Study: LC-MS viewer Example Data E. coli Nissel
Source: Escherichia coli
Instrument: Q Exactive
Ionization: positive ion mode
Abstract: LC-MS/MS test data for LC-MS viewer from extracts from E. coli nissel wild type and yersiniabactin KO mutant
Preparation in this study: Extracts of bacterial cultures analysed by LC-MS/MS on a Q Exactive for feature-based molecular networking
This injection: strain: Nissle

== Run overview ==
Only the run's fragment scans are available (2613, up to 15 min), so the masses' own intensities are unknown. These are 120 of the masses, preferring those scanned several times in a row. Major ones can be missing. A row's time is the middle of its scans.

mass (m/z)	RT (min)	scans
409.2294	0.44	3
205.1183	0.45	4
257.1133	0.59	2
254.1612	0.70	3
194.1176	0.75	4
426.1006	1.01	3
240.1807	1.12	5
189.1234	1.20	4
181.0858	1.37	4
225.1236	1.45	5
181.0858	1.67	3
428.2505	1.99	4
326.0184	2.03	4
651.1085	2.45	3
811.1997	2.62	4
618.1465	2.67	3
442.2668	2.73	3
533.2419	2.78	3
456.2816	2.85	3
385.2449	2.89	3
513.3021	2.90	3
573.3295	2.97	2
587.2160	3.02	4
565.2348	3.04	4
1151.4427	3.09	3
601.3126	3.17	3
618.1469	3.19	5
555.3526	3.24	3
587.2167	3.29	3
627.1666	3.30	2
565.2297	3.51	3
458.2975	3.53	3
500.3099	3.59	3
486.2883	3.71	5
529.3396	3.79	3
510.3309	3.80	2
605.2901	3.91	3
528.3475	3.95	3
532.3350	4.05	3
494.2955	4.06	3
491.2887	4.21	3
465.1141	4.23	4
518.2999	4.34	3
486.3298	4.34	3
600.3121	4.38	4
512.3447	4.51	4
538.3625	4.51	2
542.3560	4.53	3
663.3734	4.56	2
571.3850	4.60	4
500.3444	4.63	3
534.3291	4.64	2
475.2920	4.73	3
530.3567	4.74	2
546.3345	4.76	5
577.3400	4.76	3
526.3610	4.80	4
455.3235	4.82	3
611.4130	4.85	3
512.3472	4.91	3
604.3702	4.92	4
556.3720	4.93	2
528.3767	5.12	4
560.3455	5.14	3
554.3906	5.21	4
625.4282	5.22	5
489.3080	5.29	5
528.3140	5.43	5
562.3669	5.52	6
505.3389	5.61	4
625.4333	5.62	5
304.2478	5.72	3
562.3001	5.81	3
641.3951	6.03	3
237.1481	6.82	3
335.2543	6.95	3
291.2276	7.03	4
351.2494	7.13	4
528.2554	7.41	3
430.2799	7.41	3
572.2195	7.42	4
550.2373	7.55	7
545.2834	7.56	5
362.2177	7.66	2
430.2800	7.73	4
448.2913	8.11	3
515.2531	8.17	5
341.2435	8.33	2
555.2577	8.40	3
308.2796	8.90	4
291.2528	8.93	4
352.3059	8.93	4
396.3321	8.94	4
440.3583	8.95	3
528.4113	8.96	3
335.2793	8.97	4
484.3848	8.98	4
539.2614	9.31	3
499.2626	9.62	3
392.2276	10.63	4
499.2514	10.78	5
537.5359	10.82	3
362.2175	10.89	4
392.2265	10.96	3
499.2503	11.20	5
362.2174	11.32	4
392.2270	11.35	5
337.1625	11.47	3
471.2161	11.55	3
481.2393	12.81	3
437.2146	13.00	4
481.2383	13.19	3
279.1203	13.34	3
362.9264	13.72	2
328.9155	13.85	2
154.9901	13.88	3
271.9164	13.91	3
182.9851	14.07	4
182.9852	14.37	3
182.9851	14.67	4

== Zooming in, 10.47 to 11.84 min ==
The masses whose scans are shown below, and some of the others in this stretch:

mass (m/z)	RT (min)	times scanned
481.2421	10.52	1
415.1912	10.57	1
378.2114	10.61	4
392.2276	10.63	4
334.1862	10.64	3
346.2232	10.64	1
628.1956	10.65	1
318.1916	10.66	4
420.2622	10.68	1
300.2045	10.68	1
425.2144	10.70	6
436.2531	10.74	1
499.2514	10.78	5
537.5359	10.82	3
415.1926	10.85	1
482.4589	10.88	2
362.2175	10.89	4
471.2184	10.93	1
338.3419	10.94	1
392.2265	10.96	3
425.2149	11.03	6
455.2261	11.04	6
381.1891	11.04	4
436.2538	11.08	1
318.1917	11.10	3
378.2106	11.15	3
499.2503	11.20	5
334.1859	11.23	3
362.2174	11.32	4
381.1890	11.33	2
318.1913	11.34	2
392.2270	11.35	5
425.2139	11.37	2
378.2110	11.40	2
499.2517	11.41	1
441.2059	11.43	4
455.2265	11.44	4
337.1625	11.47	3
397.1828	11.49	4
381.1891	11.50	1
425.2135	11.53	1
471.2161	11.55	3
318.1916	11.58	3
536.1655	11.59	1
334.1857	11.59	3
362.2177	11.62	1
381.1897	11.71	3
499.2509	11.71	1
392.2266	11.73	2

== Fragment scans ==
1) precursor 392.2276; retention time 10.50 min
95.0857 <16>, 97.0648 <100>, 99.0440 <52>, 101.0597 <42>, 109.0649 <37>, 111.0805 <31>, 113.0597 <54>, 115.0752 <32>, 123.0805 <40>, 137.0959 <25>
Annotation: Ion C18H34NO8+, likely [M+NH4]+ of C18H30O8; structure open.
Ranked candidates for C18H30O8 [M+NH4]+:
  CC(OCC1CO1)C(OCC1CO1)C(OCC1CO1)C(C)OCC1CO1, p=0.07
  C(OCC(COCC1CO1)C(COCC1CO1)COCC1CO1)C1CO1, p=0.04
  none of these, p=0.89
Assigned peaks:
  m/z 137.0959 C9H13O+
  m/z 123.0805 C8H11O+
  m/z 115.0752 C6H11O2+
  m/z 113.0597 C6H9O2+
  m/z 111.0805 C7H11O+
  m/z 109.0649 C7H9O+
  m/z 101.0597 C5H9O2+
  m/z 99.0440 C5H7O2+
  m/z 97.0648 C6H9O+
  m/z 95.0857 C7H11+

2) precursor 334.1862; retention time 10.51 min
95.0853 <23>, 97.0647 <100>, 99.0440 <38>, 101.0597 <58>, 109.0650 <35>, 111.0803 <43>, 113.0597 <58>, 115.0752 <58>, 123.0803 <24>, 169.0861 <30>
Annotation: Ion C15H28NO7+, likely [M+NH4]+ of C15H24O7; structure open.
Assigned peaks:
  m/z 169.0861 C9H13O3+ loss of C6H15NO4
  m/z 123.0803 C8H11O+
  m/z 115.0752 C6H11O2+
  m/z 113.0597 C6H9O2+
  m/z 111.0803 C7H11O+
  m/z 109.0650 C7H9O+
  m/z 101.0597 C5H9O2+
  m/z 99.0440 C5H7O2+
  m/z 97.0647 C6H9O+
  m/z 95.0853 C7H11+

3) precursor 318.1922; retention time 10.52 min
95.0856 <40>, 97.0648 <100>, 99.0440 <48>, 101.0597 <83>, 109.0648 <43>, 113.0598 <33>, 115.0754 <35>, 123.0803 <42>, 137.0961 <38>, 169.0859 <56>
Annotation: Ion C15H28NO6+, likely [M+NH4]+ of C15H24O6; structure open.
Assigned peaks:
  m/z 169.0859 C9H13O3+ loss of C6H15NO3
  m/z 137.0961 C9H13O+ loss of C6H15NO5
  m/z 123.0803 C8H11O+ loss of C7H17NO5
  m/z 115.0754 C6H11O2+
  m/z 113.0598 C6H9O2+
  m/z 109.0648 C7H9O+
  m/z 101.0597 C5H9O2+
  m/z 99.0440 C5H7O2+
  m/z 97.0648 C6H9O+
  m/z 95.0856 C7H11+

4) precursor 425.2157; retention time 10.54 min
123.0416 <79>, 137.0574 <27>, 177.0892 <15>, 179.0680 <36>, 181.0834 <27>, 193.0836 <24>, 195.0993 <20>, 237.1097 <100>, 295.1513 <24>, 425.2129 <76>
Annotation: Ion C20H34NaO8+, likely [M+Na]+ of C20H34O8; structure open.
Assigned peaks:
  m/z 425.2129 C20H34NaO8+ precursor
  m/z 295.1513 C14H24NaO5+ loss of C6H10O3
  m/z 237.1097 C11H18NaO4+ loss of C9H16O4
  m/z 195.0993 C9H16NaO3+
  m/z 193.0836 C9H14NaO3+
  m/z 181.0834 C8H14NaO3+
  m/z 179.0680 C8H12NaO3+
  m/z 177.0892 C9H14NaO2+
  m/z 137.0574 C6H10NaO2+
  m/z 123.0416 C5H8NaO2+

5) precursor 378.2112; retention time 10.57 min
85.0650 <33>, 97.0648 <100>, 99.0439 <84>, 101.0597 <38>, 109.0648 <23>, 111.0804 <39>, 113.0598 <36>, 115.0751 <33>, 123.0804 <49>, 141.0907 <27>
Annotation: Ion formula C17H32NO8+; adduct and structure open.
Ranked candidates for C17H28O8 [M+NH4]+:
  C(OCC(COCC1CO1)(COCC1CO1)COCC1CO1)C1CO1, p=0.25
  none of these, p=0.75
Assigned peaks:
  m/z 141.0907 C8H13O2+
  m/z 123.0804 C8H11O+
  m/z 115.0751 C6H11O2+
  m/z 113.0598 C6H9O2+
  m/z 111.0804 C7H11O+
  m/z 109.0648 C7H9O+
  m/z 101.0597 C5H9O2+
  m/z 99.0439 C5H7O2+
  m/z 97.0648 C6H9O+
  m/z 85.0650 C5H9O+

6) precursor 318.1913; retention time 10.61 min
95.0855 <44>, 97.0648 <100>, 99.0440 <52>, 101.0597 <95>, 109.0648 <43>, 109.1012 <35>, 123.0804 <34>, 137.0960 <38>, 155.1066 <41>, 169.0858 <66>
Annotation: Ion formula C15H28NO6+; adduct and structure open.
Assigned peaks:
  m/z 169.0858 C9H13O3+ loss of C6H15NO3
  m/z 155.1066 C9H15O2+ loss of C6H13NO4
  m/z 137.0960 C9H13O+ loss of C6H15NO5
  m/z 123.0804 C8H11O+ loss of C7H17NO5
  m/z 109.1012 C8H13+
  m/z 109.0648 C7H9O+
  m/z 101.0597 C5H9O2+
  m/z 99.0440 C5H7O2+
  m/z 97.0648 C6H9O+
  m/z 95.0855 C7H11+

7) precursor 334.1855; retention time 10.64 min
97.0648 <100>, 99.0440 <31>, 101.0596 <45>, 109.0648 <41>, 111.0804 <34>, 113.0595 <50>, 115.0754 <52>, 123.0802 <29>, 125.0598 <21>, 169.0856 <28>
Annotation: Ion C15H28NO7+, likely [M+NH4]+ of C15H24O7; structure open.
Assigned peaks:
  m/z 169.0856 C9H13O3+ loss of C6H15NO4
  m/z 125.0598 C7H9O2+
  m/z 123.0802 C8H11O+
  m/z 115.0754 C6H11O2+
  m/z 113.0595 C6H9O2+
  m/z 111.0804 C7H11O+
  m/z 109.0648 C7H9O+
  m/z 101.0596 C5H9O2+
  m/z 99.0440 C5H7O2+
  m/z 97.0648 C6H9O+

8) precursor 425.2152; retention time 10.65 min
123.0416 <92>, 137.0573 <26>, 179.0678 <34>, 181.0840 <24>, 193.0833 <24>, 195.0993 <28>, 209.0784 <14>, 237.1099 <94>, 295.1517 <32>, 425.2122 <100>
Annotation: Ion C20H34NaO8+, likely [M+Na]+ of C20H34O8; structure open.
Assigned peaks:
  m/z 425.2122 C20H34NaO8+ precursor
  m/z 295.1517 C14H24NaO5+ loss of C6H10O3
  m/z 237.1099 C11H18NaO4+ loss of C9H16O4
  m/z 209.0784 C9H14NaO4+
  m/z 195.0993 C9H16NaO3+
  m/z 193.0833 C9H14NaO3+
  m/z 181.0840 C8H14NaO3+
  m/z 179.0678 C8H12NaO3+
  m/z 137.0573 C6H10NaO2+
  m/z 123.0416 C5H8NaO2+

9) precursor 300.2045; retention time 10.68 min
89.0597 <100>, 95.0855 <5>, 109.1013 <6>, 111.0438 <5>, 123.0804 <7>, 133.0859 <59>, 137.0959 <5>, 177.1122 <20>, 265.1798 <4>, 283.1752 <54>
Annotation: Small ions: 137.0959 C9H13O+, 123.0804 C8H11O+, 109.1013 C8H13+, 95.0855 C7H11+, 89.0597 C4H9O2+. Commonly read as 89.0597 (polyethylene glycol unit), though other structures fit. Formula: undetermined. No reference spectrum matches.

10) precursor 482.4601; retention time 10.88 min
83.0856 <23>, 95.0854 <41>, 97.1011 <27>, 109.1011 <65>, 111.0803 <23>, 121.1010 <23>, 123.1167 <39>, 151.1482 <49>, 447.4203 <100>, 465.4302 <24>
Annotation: Small ions: 151.1482 C11H19+, 123.1167 C9H15+, 121.1010 C9H13+, 111.0803 C7H11O+, 109.1011 C8H13+, 97.1011 C7H13+, 95.0854 C7H11+, 83.0856 C6H11+. Formula: undetermined. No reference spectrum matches.

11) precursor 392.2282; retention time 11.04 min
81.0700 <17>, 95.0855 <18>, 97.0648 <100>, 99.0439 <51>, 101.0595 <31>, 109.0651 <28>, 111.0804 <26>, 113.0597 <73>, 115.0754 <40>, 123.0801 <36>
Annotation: Ion formula probably C18H34NO8+.
Assigned peaks:
  m/z 123.0801 C8H11O+
  m/z 115.0754 C6H11O2+
  m/z 113.0597 C6H9O2+
  m/z 111.0804 C7H11O+
  m/z 109.0651 C7H9O+
  m/z 101.0595 C5H9O2+
  m/z 99.0439 C5H7O2+
  m/z 97.0648 C6H9O+
  m/z 95.0855 C7H11+
  m/z 81.0700 C6H9+

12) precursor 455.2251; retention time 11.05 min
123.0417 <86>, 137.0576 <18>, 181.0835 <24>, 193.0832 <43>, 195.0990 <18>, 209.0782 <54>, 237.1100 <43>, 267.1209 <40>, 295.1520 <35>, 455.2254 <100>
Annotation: Ion C21H36NaO9+, likely [M+Na]+ of C21H36O9; structure open.
Assigned peaks:
  m/z 455.2254 C21H36NaO9+ precursor
  m/z 295.1520 C14H24NaO5+ loss of C7H12O4
  m/z 267.1209 C12H20NaO5+ loss of C9H16O4
  m/z 237.1100 C11H18NaO4+
  m/z 209.0782 C9H14NaO4+
  m/z 195.0990 C9H16NaO3+
  m/z 193.0832 C9H14NaO3+
  m/z 181.0835 C8H14NaO3+
  m/z 137.0576 C6H10NaO2+
  m/z 123.0417 C5H8NaO2+

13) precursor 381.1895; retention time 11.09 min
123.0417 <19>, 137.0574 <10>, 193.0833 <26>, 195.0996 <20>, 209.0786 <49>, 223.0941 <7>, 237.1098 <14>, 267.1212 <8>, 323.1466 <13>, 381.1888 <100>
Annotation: Ion C18H30NaO7+, likely [M+Na]+ of C18H30O7; structure open.
Assigned peaks:
  m/z 381.1888 C18H30NaO7+ precursor
  m/z 323.1466 C15H24NaO6+ loss of C3H6O
  m/z 267.1212 C12H20NaO5+ loss of C6H10O2
  m/z 237.1098 C11H18NaO4+ loss of C7H12O3
  m/z 223.0941 C10H16NaO4+ loss of C8H14O3
  m/z 209.0786 C9H14NaO4+ loss of C9H16O3
  m/z 195.0996 C9H16NaO3+ loss of C9H14O4
  m/z 193.0833 C9H14NaO3+ loss of C9H16O4
  m/z 137.0574 C6H10NaO2+
  m/z 123.0417 C5H8NaO2+

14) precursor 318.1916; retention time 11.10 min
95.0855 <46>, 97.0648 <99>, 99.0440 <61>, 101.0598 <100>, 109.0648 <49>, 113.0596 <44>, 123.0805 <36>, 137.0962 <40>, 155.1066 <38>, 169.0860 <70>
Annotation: Ion C15H28NO6+, likely [M+NH4]+ of C15H24O6; structure open.
Assigned peaks:
  m/z 169.0860 C9H13O3+ loss of C6H15NO3
  m/z 155.1066 C9H15O2+ loss of C6H13NO4
  m/z 137.0962 C9H13O+ loss of C6H15NO5
  m/z 123.0805 C8H11O+ loss of C7H17NO5
  m/z 113.0596 C6H9O2+
  m/z 109.0648 C7H9O+
  m/z 101.0598 C5H9O2+
  m/z 99.0440 C5H7O2+
  m/z 97.0648 C6H9O+
  m/z 95.0855 C7H11+

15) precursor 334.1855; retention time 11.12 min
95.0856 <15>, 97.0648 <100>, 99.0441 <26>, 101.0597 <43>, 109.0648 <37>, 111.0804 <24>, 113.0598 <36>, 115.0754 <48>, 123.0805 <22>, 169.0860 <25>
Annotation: Ion C15H28NO7+, likely [M+NH4]+ of C15H24O7; structure open.
Assigned peaks:
  m/z 169.0860 C9H13O3+ loss of C6H15NO4
  m/z 123.0805 C8H11O+
  m/z 115.0754 C6H11O2+
  m/z 113.0598 C6H9O2+
  m/z 111.0804 C7H11O+
  m/z 109.0648 C7H9O+
  m/z 101.0597 C5H9O2+
  m/z 99.0441 C5H7O2+
  m/z 97.0648 C6H9O+
  m/z 95.0856 C7H11+

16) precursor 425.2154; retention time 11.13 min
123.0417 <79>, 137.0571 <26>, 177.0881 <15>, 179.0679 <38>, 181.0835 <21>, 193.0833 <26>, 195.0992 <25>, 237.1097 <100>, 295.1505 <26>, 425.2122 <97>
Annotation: Ion C20H34NaO8+, likely [M+Na]+ of C20H34O8; structure open.
Assigned peaks:
  m/z 425.2122 C20H34NaO8+ precursor
  m/z 237.1097 C11H18NaO4+ loss of C9H16O4
  m/z 195.0992 C9H16NaO3+
  m/z 193.0833 C9H14NaO3+
  m/z 181.0835 C8H14NaO3+
  m/z 179.0679 C8H12NaO3+
  m/z 177.0881 C9H14NaO2+
  m/z 137.0571 C6H10NaO2+
  m/z 123.0417 C5H8NaO2+

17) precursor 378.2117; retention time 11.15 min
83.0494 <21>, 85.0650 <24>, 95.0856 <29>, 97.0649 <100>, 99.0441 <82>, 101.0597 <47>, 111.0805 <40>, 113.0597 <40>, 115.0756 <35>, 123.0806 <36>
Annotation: Ion formula C17H32NO8+; adduct and structure open.
Ranked candidates for C17H28O8 [M+NH4]+:
  C(OCC(COCC1CO1)(COCC1CO1)COCC1CO1)C1CO1, p=0.25
  none of these, p=0.75
Assigned peaks:
  m/z 123.0806 C8H11O+
  m/z 115.0756 C6H11O2+
  m/z 113.0597 C6H9O2+
  m/z 111.0805 C7H11O+
  m/z 101.0597 C5H9O2+
  m/z 99.0441 C5H7O2+
  m/z 97.0649 C6H9O+
  m/z 95.0856 C7H11+
  m/z 85.0650 C5H9O+
  m/z 83.0494 C5H7O+

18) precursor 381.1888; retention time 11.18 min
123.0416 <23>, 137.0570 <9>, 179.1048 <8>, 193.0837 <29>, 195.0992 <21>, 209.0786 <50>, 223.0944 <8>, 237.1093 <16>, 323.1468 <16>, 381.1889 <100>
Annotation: Ion C18H30NaO7+, likely [M+Na]+ of C18H30O7; structure open.
Assigned peaks:
  m/z 381.1889 C18H30NaO7+ precursor
  m/z 323.1468 C15H24NaO6+ loss of C3H6O
  m/z 237.1093 C11H18NaO4+ loss of C7H12O3
  m/z 223.0944 C10H16NaO4+ loss of C8H14O3
  m/z 209.0786 C9H14NaO4+ loss of C9H16O3
  m/z 195.0992 C9H16NaO3+ loss of C9H14O4
  m/z 193.0837 C9H14NaO3+ loss of C9H16O4
  m/z 179.1048 C9H16NaO2+
  m/z 137.0570 C6H10NaO2+
  m/z 123.0416 C5H8NaO2+

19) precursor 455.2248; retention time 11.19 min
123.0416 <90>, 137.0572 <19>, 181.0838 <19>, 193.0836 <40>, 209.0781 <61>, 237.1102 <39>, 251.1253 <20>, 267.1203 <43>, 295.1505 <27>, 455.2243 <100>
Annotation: Ion C21H36NaO9+, likely [M+Na]+ of C21H36O9; structure open.
Assigned peaks:
  m/z 455.2243 C21H36NaO9+ precursor
  m/z 267.1203 C12H20NaO5+ loss of C9H16O4
  m/z 251.1253 C12H20NaO4+
  m/z 237.1102 C11H18NaO4+
  m/z 209.0781 C9H14NaO4+
  m/z 193.0836 C9H14NaO3+
  m/z 181.0838 C8H14NaO3+
  m/z 137.0572 C6H10NaO2+
  m/z 123.0416 C5H8NaO2+

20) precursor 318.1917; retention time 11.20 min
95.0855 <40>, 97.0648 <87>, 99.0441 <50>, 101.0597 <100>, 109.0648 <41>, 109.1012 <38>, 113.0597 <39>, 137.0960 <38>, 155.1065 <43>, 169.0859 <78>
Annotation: Ion C15H28NO6+, likely [M+NH4]+ of C15H24O6; structure open.
Assigned peaks:
  m/z 169.0859 C9H13O3+ loss of C6H15NO3
  m/z 155.1065 C9H15O2+ loss of C6H13NO4
  m/z 137.0960 C9H13O+ loss of C6H15NO5
  m/z 113.0597 C6H9O2+
  m/z 109.1012 C8H13+
  m/z 109.0648 C7H9O+
  m/z 101.0597 C5H9O2+
  m/z 99.0441 C5H7O2+
  m/z 97.0648 C6H9O+
  m/z 95.0855 C7H11+

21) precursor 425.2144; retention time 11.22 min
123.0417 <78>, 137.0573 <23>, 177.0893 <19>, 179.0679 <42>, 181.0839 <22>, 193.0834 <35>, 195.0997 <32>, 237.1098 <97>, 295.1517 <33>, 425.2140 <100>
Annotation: Ion C20H34NaO8+, likely [M+Na]+ of C20H34O8; structure open.
Assigned peaks:
  m/z 425.2140 C20H34NaO8+ precursor
  m/z 295.1517 C14H24NaO5+ loss of C6H10O3
  m/z 237.1098 C11H18NaO4+ loss of C9H16O4
  m/z 195.0997 C9H16NaO3+
  m/z 193.0834 C9H14NaO3+
  m/z 181.0839 C8H14NaO3+
  m/z 179.0679 C8H12NaO3+
  m/z 177.0893 C9H14NaO2+
  m/z 137.0573 C6H10NaO2+
  m/z 123.0417 C5H8NaO2+

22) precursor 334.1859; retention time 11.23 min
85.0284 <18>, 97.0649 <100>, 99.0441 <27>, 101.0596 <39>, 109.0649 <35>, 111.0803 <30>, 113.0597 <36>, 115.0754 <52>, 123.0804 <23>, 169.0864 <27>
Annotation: Ion C15H28NO7+, likely [M+NH4]+ of C15H24O7; structure open.
Assigned peaks:
  m/z 169.0864 C9H13O3+ loss of C6H15NO4
  m/z 123.0804 C8H11O+
  m/z 115.0754 C6H11O2+
  m/z 113.0597 C6H9O2+
  m/z 111.0803 C7H11O+
  m/z 109.0649 C7H9O+
  m/z 101.0596 C5H9O2+
  m/z 99.0441 C5H7O2+
  m/z 97.0649 C6H9O+
  m/z 85.0284 C4H5O2+

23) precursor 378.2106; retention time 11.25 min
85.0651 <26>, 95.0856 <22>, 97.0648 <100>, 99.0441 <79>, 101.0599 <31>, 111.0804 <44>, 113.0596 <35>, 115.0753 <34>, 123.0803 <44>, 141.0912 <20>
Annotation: Ion formula C17H32NO8+; adduct and structure open.
Ranked candidates for C17H28O8 [M+NH4]+:
  C(OCC(COCC1CO1)(COCC1CO1)COCC1CO1)C1CO1, p=0.25
  none of these, p=0.75
Assigned peaks:
  m/z 141.0912 C8H13O2+
  m/z 123.0803 C8H11O+
  m/z 115.0753 C6H11O2+
  m/z 113.0596 C6H9O2+
  m/z 111.0804 C7H11O+
  m/z 101.0599 C5H9O2+
  m/z 99.0441 C5H7O2+
  m/z 97.0648 C6H9O+
  m/z 95.0856 C7H11+
  m/z 85.0651 C5H9O+

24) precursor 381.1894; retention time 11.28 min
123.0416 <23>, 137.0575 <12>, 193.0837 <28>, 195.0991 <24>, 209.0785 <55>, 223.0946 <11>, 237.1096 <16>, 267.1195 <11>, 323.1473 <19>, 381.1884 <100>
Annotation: Ion C18H30NaO7+, likely [M+Na]+ of C18H30O7; structure open.
Assigned peaks:
  m/z 381.1884 C18H30NaO7+ precursor
  m/z 323.1473 C15H24NaO6+ loss of C3H6O
  m/z 267.1195 C12H20NaO5+ loss of C6H10O2
  m/z 237.1096 C11H18NaO4+ loss of C7H12O3
  m/z 223.0946 C10H16NaO4+ loss of C8H14O3
  m/z 209.0785 C9H14NaO4+ loss of C9H16O3
  m/z 195.0991 C9H16NaO3+ loss of C9H14O4
  m/z 193.0837 C9H14NaO3+ loss of C9H16O4
  m/z 137.0575 C6H10NaO2+
  m/z 123.0416 C5H8NaO2+

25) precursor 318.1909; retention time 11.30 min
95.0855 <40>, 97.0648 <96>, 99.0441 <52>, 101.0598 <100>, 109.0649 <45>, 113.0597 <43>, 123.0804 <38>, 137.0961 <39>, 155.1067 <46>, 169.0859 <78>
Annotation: Ion formula C15H28NO6+; adduct and structure open.
Assigned peaks:
  m/z 169.0859 C9H13O3+ loss of C6H15NO3
  m/z 155.1067 C9H15O2+ loss of C6H13NO4
  m/z 137.0961 C9H13O+ loss of C6H15NO5
  m/z 123.0804 C8H11O+ loss of C7H17NO5
  m/z 113.0597 C6H9O2+
  m/z 109.0649 C7H9O+
  m/z 101.0598 C5H9O2+
  m/z 99.0441 C5H7O2+
  m/z 97.0648 C6H9O+
  m/z 95.0855 C7H11+

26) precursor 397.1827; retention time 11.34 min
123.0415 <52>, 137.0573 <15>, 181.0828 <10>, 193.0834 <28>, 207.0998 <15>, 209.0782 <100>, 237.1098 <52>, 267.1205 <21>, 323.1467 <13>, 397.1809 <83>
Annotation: Best formula C17H25FN6O2S as [M+H]+; not identified further.
Assigned peaks:
  m/z 397.1809 C17H26FN6O2S+ precursor
  m/z 323.1467 C16H22FN3OS+•
  m/z 237.1098 C9H13N6O2+ loss of C8H13FS
  m/z 209.0782 C7H9N6O2+ loss of C10H17FS
  m/z 181.0828 C6H9N6O+

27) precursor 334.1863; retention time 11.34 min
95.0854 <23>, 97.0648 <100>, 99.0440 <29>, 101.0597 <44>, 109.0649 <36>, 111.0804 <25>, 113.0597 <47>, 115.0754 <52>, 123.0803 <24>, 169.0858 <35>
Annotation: Ion C15H28NO7+, likely [M+NH4]+ of C15H24O7; structure open.
Assigned peaks:
  m/z 169.0858 C9H13O3+ loss of C6H15NO4
  m/z 123.0803 C8H11O+
  m/z 115.0754 C6H11O2+
  m/z 113.0597 C6H9O2+
  m/z 111.0804 C7H11O+
  m/z 109.0649 C7H9O+
  m/z 101.0597 C5H9O2+
  m/z 99.0440 C5H7O2+
  m/z 97.0648 C6H9O+
  m/z 95.0854 C7H11+

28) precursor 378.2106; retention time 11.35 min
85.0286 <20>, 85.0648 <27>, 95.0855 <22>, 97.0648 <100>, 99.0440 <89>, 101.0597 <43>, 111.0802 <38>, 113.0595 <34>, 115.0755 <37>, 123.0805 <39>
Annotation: Ion formula C17H32NO8+; adduct and structure open.
Ranked candidates for C17H28O8 [M+NH4]+:
  C(OCC(COCC1CO1)(COCC1CO1)COCC1CO1)C1CO1, p=0.25
  none of these, p=0.75
Assigned peaks:
  m/z 123.0805 C8H11O+
  m/z 115.0755 C6H11O2+
  m/z 113.0595 C6H9O2+
  m/z 111.0802 C7H11O+
  m/z 101.0597 C5H9O2+
  m/z 99.0440 C5H7O2+
  m/z 97.0648 C6H9O+
  m/z 95.0855 C7H11+
  m/z 85.0648 C5H9O+
  m/z 85.0286 C4H5O2+

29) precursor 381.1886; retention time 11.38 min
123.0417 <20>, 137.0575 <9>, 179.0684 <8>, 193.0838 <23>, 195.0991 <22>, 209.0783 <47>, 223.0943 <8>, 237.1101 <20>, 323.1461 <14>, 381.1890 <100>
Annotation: Ion C18H30NaO7+, likely [M+Na]+ of C18H30O7; structure open.
Assigned peaks:
  m/z 381.1890 C18H30NaO7+ precursor
  m/z 323.1461 C15H24NaO6+ loss of C3H6O
  m/z 237.1101 C11H18NaO4+ loss of C7H12O3
  m/z 223.0943 C10H16NaO4+ loss of C8H14O3
  m/z 209.0783 C9H14NaO4+ loss of C9H16O3
  m/z 195.0991 C9H16NaO3+ loss of C9H14O4
  m/z 193.0838 C9H14NaO3+ loss of C9H16O4
  m/z 179.0684 C8H12NaO3+
  m/z 137.0575 C6H10NaO2+
  m/z 123.0417 C5H8NaO2+

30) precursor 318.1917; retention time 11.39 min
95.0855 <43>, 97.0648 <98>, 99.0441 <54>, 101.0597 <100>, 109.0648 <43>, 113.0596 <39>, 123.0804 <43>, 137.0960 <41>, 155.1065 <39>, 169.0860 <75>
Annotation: Ion C15H28NO6+, likely [M+NH4]+ of C15H24O6; structure open.
Assigned peaks:
  m/z 169.0860 C9H13O3+ loss of C6H15NO3
  m/z 155.1065 C9H15O2+ loss of C6H13NO4
  m/z 137.0960 C9H13O+ loss of C6H15NO5
  m/z 123.0804 C8H11O+ loss of C7H17NO5
  m/z 113.0596 C6H9O2+
  m/z 109.0648 C7H9O+
  m/z 101.0597 C5H9O2+
  m/z 99.0441 C5H7O2+
  m/z 97.0648 C6H9O+
  m/z 95.0855 C7H11+

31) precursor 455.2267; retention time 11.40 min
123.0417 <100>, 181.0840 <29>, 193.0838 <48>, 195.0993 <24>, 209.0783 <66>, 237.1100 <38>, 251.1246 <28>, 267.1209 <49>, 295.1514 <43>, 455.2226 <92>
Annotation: Ion C21H36NaO9+, likely [M+Na]+ of C21H36O9; structure open.
Assigned peaks:
  m/z 455.2226 C21H36NaO9+ precursor
  m/z 295.1514 C14H24NaO5+ loss of C7H12O4
  m/z 267.1209 C12H20NaO5+ loss of C9H16O4
  m/z 251.1246 C12H20NaO4+
  m/z 237.1100 C11H18NaO4+
  m/z 209.0783 C9H14NaO4+
  m/z 195.0993 C9H16NaO3+
  m/z 193.0838 C9H14NaO3+
  m/z 181.0840 C8H14NaO3+
  m/z 123.0417 C5H8NaO2+

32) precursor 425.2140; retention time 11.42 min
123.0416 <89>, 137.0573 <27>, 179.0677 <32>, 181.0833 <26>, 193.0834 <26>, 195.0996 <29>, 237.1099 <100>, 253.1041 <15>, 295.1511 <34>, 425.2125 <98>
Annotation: Ion C20H34NaO8+, likely [M+Na]+ of C20H34O8; structure open.
Assigned peaks:
  m/z 425.2125 C20H34NaO8+ precursor
  m/z 295.1511 C14H24NaO5+ loss of C6H10O3
  m/z 253.1041 C11H18NaO5+ loss of C9H16O3
  m/z 237.1099 C11H18NaO4+ loss of C9H16O4
  m/z 195.0996 C9H16NaO3+
  m/z 193.0834 C9H14NaO3+
  m/z 181.0833 C8H14NaO3+
  m/z 179.0677 C8H12NaO3+
  m/z 137.0573 C6H10NaO2+
  m/z 123.0416 C5H8NaO2+

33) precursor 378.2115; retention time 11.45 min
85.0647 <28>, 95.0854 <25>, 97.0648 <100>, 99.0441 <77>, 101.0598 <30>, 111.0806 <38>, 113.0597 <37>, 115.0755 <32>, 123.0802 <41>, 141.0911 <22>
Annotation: Ion formula C17H32NO8+; adduct and structure open.
Ranked candidates for C17H28O8 [M+NH4]+:
  C(OCC(COCC1CO1)(COCC1CO1)COCC1CO1)C1CO1, p=0.25
  none of these, p=0.75
Assigned peaks:
  m/z 141.0911 C8H13O2+
  m/z 123.0802 C8H11O+
  m/z 115.0755 C6H11O2+
  m/z 113.0597 C6H9O2+
  m/z 111.0806 C7H11O+
  m/z 101.0598 C5H9O2+
  m/z 99.0441 C5H7O2+
  m/z 97.0648 C6H9O+
  m/z 95.0854 C7H11+
  m/z 85.0647 C5H9O+

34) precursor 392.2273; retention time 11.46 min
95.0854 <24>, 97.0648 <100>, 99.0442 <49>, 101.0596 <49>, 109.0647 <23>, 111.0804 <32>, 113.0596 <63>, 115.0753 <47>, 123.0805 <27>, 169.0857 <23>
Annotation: Ion C18H34NO8+, likely [M+NH4]+ of C18H30O8; structure open.
Ranked candidates for C18H30O8 [M+NH4]+:
  CC(OCC1CO1)C(OCC1CO1)C(OCC1CO1)C(C)OCC1CO1, p=0.07
  C(OCC(COCC1CO1)C(COCC1CO1)COCC1CO1)C1CO1, p=0.04
  none of these, p=0.89
Assigned peaks:
  m/z 169.0857 C9H13O3+
  m/z 123.0805 C8H11O+
  m/z 115.0753 C6H11O2+
  m/z 113.0596 C6H9O2+
  m/z 111.0804 C7H11O+
  m/z 109.0647 C7H9O+
  m/z 101.0596 C5H9O2+
  m/z 99.0442 C5H7O2+
  m/z 97.0648 C6H9O+
  m/z 95.0854 C7H11+

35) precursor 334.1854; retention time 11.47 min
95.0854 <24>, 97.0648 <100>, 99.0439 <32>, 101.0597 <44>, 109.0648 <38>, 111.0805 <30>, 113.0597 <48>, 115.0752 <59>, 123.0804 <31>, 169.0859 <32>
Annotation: Ion C15H28NO7+, likely [M+NH4]+ of C15H24O7; structure open.
Assigned peaks:
  m/z 169.0859 C9H13O3+ loss of C6H15NO4
  m/z 123.0804 C8H11O+
  m/z 115.0752 C6H11O2+
  m/z 113.0597 C6H9O2+
  m/z 111.0805 C7H11O+
  m/z 109.0648 C7H9O+
  m/z 101.0597 C5H9O2+
  m/z 99.0439 C5H7O2+
  m/z 97.0648 C6H9O+
  m/z 95.0854 C7H11+

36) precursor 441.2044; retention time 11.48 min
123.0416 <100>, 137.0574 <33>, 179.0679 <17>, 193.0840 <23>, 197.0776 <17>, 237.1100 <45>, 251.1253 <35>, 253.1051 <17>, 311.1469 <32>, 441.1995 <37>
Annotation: Likely magnesium adduct ion: MgC17H34N2O8Na+.

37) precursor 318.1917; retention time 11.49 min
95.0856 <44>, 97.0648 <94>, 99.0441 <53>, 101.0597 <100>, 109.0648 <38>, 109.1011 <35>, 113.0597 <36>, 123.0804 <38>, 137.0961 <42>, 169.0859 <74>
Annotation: Ion C15H28NO6+, likely [M+NH4]+ of C15H24O6; structure open.
Assigned peaks:
  m/z 169.0859 C9H13O3+ loss of C6H15NO3
  m/z 137.0961 C9H13O+ loss of C6H15NO5
  m/z 123.0804 C8H11O+ loss of C7H17NO5
  m/z 113.0597 C6H9O2+
  m/z 109.1011 C8H13+
  m/z 109.0648 C7H9O+
  m/z 101.0597 C5H9O2+
  m/z 99.0441 C5H7O2+
  m/z 97.0648 C6H9O+
  m/z 95.0856 C7H11+

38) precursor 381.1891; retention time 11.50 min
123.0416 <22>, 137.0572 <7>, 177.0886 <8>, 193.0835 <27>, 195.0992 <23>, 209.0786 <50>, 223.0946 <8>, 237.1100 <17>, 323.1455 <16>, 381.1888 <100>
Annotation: Ion C18H30NaO7+, likely [M+Na]+ of C18H30O7; structure open.
Assigned peaks:
  m/z 381.1888 C18H30NaO7+ precursor
  m/z 237.1100 C11H18NaO4+ loss of C7H12O3
  m/z 223.0946 C10H16NaO4+ loss of C8H14O3
  m/z 209.0786 C9H14NaO4+ loss of C9H16O3
  m/z 195.0992 C9H16NaO3+ loss of C9H14O4
  m/z 193.0835 C9H14NaO3+ loss of C9H16O4
  m/z 177.0886 C9H14NaO2+
  m/z 137.0572 C6H10NaO2+
  m/z 123.0416 C5H8NaO2+

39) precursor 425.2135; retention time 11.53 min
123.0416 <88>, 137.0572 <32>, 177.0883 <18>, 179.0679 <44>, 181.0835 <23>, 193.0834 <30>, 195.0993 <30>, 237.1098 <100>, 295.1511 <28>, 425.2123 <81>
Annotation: Ion C20H34NaO8+, likely [M+Na]+ of C20H34O8; structure open.
Assigned peaks:
  m/z 425.2123 C20H34NaO8+ precursor
  m/z 295.1511 C14H24NaO5+ loss of C6H10O3
  m/z 237.1098 C11H18NaO4+ loss of C9H16O4
  m/z 195.0993 C9H16NaO3+
  m/z 193.0834 C9H14NaO3+
  m/z 181.0835 C8H14NaO3+
  m/z 179.0679 C8H12NaO3+
  m/z 177.0883 C9H14NaO2+
  m/z 137.0572 C6H10NaO2+
  m/z 123.0416 C5H8NaO2+

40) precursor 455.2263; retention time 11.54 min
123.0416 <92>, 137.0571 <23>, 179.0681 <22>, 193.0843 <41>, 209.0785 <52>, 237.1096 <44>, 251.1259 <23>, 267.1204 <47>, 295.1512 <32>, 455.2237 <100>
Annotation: Ion C21H36NaO9+, likely [M+Na]+ of C21H36O9; structure open.
Assigned peaks:
  m/z 455.2237 C21H36NaO9+ precursor
  m/z 295.1512 C14H24NaO5+ loss of C7H12O4
  m/z 267.1204 C12H20NaO5+ loss of C9H16O4
  m/z 251.1259 C12H20NaO4+
  m/z 237.1096 C11H18NaO4+
  m/z 209.0785 C9H14NaO4+
  m/z 193.0843 C9H14NaO3+
  m/z 179.0681 C8H12NaO3+
  m/z 137.0571 C6H10NaO2+
  m/z 123.0416 C5H8NaO2+

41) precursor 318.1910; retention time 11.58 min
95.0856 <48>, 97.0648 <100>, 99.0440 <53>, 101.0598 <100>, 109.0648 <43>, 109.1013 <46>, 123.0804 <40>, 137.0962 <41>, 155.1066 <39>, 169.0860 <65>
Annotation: Ion C15H28NO6+, likely [M+NH4]+ of C15H24O6; structure open.
Assigned peaks:
  m/z 169.0860 C9H13O3+ loss of C6H15NO3
  m/z 155.1066 C9H15O2+ loss of C6H13NO4
  m/z 137.0962 C9H13O+ loss of C6H15NO5
  m/z 123.0804 C8H11O+ loss of C7H17NO5
  m/z 109.1013 C8H13+
  m/z 109.0648 C7H9O+
  m/z 101.0598 C5H9O2+
  m/z 99.0440 C5H7O2+
  m/z 97.0648 C6H9O+
  m/z 95.0856 C7H11+

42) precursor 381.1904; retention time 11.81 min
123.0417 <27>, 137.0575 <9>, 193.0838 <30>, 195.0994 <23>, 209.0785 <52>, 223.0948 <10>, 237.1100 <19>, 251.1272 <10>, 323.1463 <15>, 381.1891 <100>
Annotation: Formula: undetermined. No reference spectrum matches.

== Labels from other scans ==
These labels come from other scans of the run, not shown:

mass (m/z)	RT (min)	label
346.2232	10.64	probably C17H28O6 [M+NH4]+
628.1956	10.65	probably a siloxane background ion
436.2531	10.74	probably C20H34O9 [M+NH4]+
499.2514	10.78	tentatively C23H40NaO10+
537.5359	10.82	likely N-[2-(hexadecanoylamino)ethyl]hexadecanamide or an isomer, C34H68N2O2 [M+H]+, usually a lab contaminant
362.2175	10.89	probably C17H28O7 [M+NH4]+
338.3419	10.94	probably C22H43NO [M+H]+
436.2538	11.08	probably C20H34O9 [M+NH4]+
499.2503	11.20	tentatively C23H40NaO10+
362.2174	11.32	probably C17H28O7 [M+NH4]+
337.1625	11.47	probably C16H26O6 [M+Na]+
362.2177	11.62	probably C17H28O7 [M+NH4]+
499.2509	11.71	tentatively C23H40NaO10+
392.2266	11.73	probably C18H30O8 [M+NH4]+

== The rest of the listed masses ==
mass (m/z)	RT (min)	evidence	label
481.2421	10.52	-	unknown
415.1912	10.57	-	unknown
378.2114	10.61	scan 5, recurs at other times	C17H32NO8+ (perhaps background, or a peak's tail)
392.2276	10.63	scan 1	probably C18H30O8 [M+NH4]+
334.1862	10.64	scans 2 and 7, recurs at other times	probably C15H24O7 [M+NH4]+ (perhaps background, or a peak's tail)
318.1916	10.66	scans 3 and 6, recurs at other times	probably C15H24O6 [M+NH4]+ (perhaps background, or a peak's tail)
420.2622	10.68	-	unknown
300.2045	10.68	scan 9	unknown
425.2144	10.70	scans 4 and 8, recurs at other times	probably C20H34O8 [M+Na]+ (perhaps background, or a peak's tail)
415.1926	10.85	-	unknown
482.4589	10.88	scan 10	unknown
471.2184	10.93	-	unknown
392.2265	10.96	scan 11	tentatively C18H34NO8+
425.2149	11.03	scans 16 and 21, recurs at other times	probably C20H34O8 [M+Na]+ (perhaps background, or a peak's tail)
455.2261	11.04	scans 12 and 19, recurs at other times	probably C21H36O9 [M+Na]+ (perhaps background, or a peak's tail)
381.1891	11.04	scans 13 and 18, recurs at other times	probably C18H30O7 [M+Na]+ (perhaps background, or a peak's tail)
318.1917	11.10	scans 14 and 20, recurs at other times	probably C15H24O6 [M+NH4]+ (perhaps background, or a peak's tail)
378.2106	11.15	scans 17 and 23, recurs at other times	C17H32NO8+ (perhaps background, or a peak's tail)
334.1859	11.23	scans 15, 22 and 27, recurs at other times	probably C15H24O7 [M+NH4]+ (perhaps background, or a peak's tail)
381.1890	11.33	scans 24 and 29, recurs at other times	probably C18H30O7 [M+Na]+ (perhaps background, or a peak's tail)
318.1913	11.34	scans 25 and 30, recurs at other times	probably C15H24O6 [M+NH4]+ (perhaps background, or a peak's tail)
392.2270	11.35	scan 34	probably C18H30O8 [M+NH4]+
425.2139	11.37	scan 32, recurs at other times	probably C20H34O8 [M+Na]+ (perhaps background, or a peak's tail)
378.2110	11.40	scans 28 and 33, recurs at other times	C17H32NO8+ (perhaps background, or a peak's tail)
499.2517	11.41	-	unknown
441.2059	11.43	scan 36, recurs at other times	probably a magnesium adduct ion (perhaps background, or a peak's tail)
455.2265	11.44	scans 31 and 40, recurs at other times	probably C21H36O9 [M+Na]+ (perhaps background, or a peak's tail)
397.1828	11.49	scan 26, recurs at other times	probably C17H25FN6O2S [M+H]+ (perhaps background, or a peak's tail)
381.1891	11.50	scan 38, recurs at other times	probably C18H30O7 [M+Na]+ (perhaps background, or a peak's tail)
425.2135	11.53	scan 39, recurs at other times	probably C20H34O8 [M+Na]+ (perhaps background, or a peak's tail)
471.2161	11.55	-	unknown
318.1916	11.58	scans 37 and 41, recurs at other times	probably C15H24O6 [M+NH4]+ (perhaps background, or a peak's tail)
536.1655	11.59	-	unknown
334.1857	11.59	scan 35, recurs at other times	probably C15H24O7 [M+NH4]+ (perhaps background, or a peak's tail)
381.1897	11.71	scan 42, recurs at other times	unknown (perhaps background, or a peak's tail)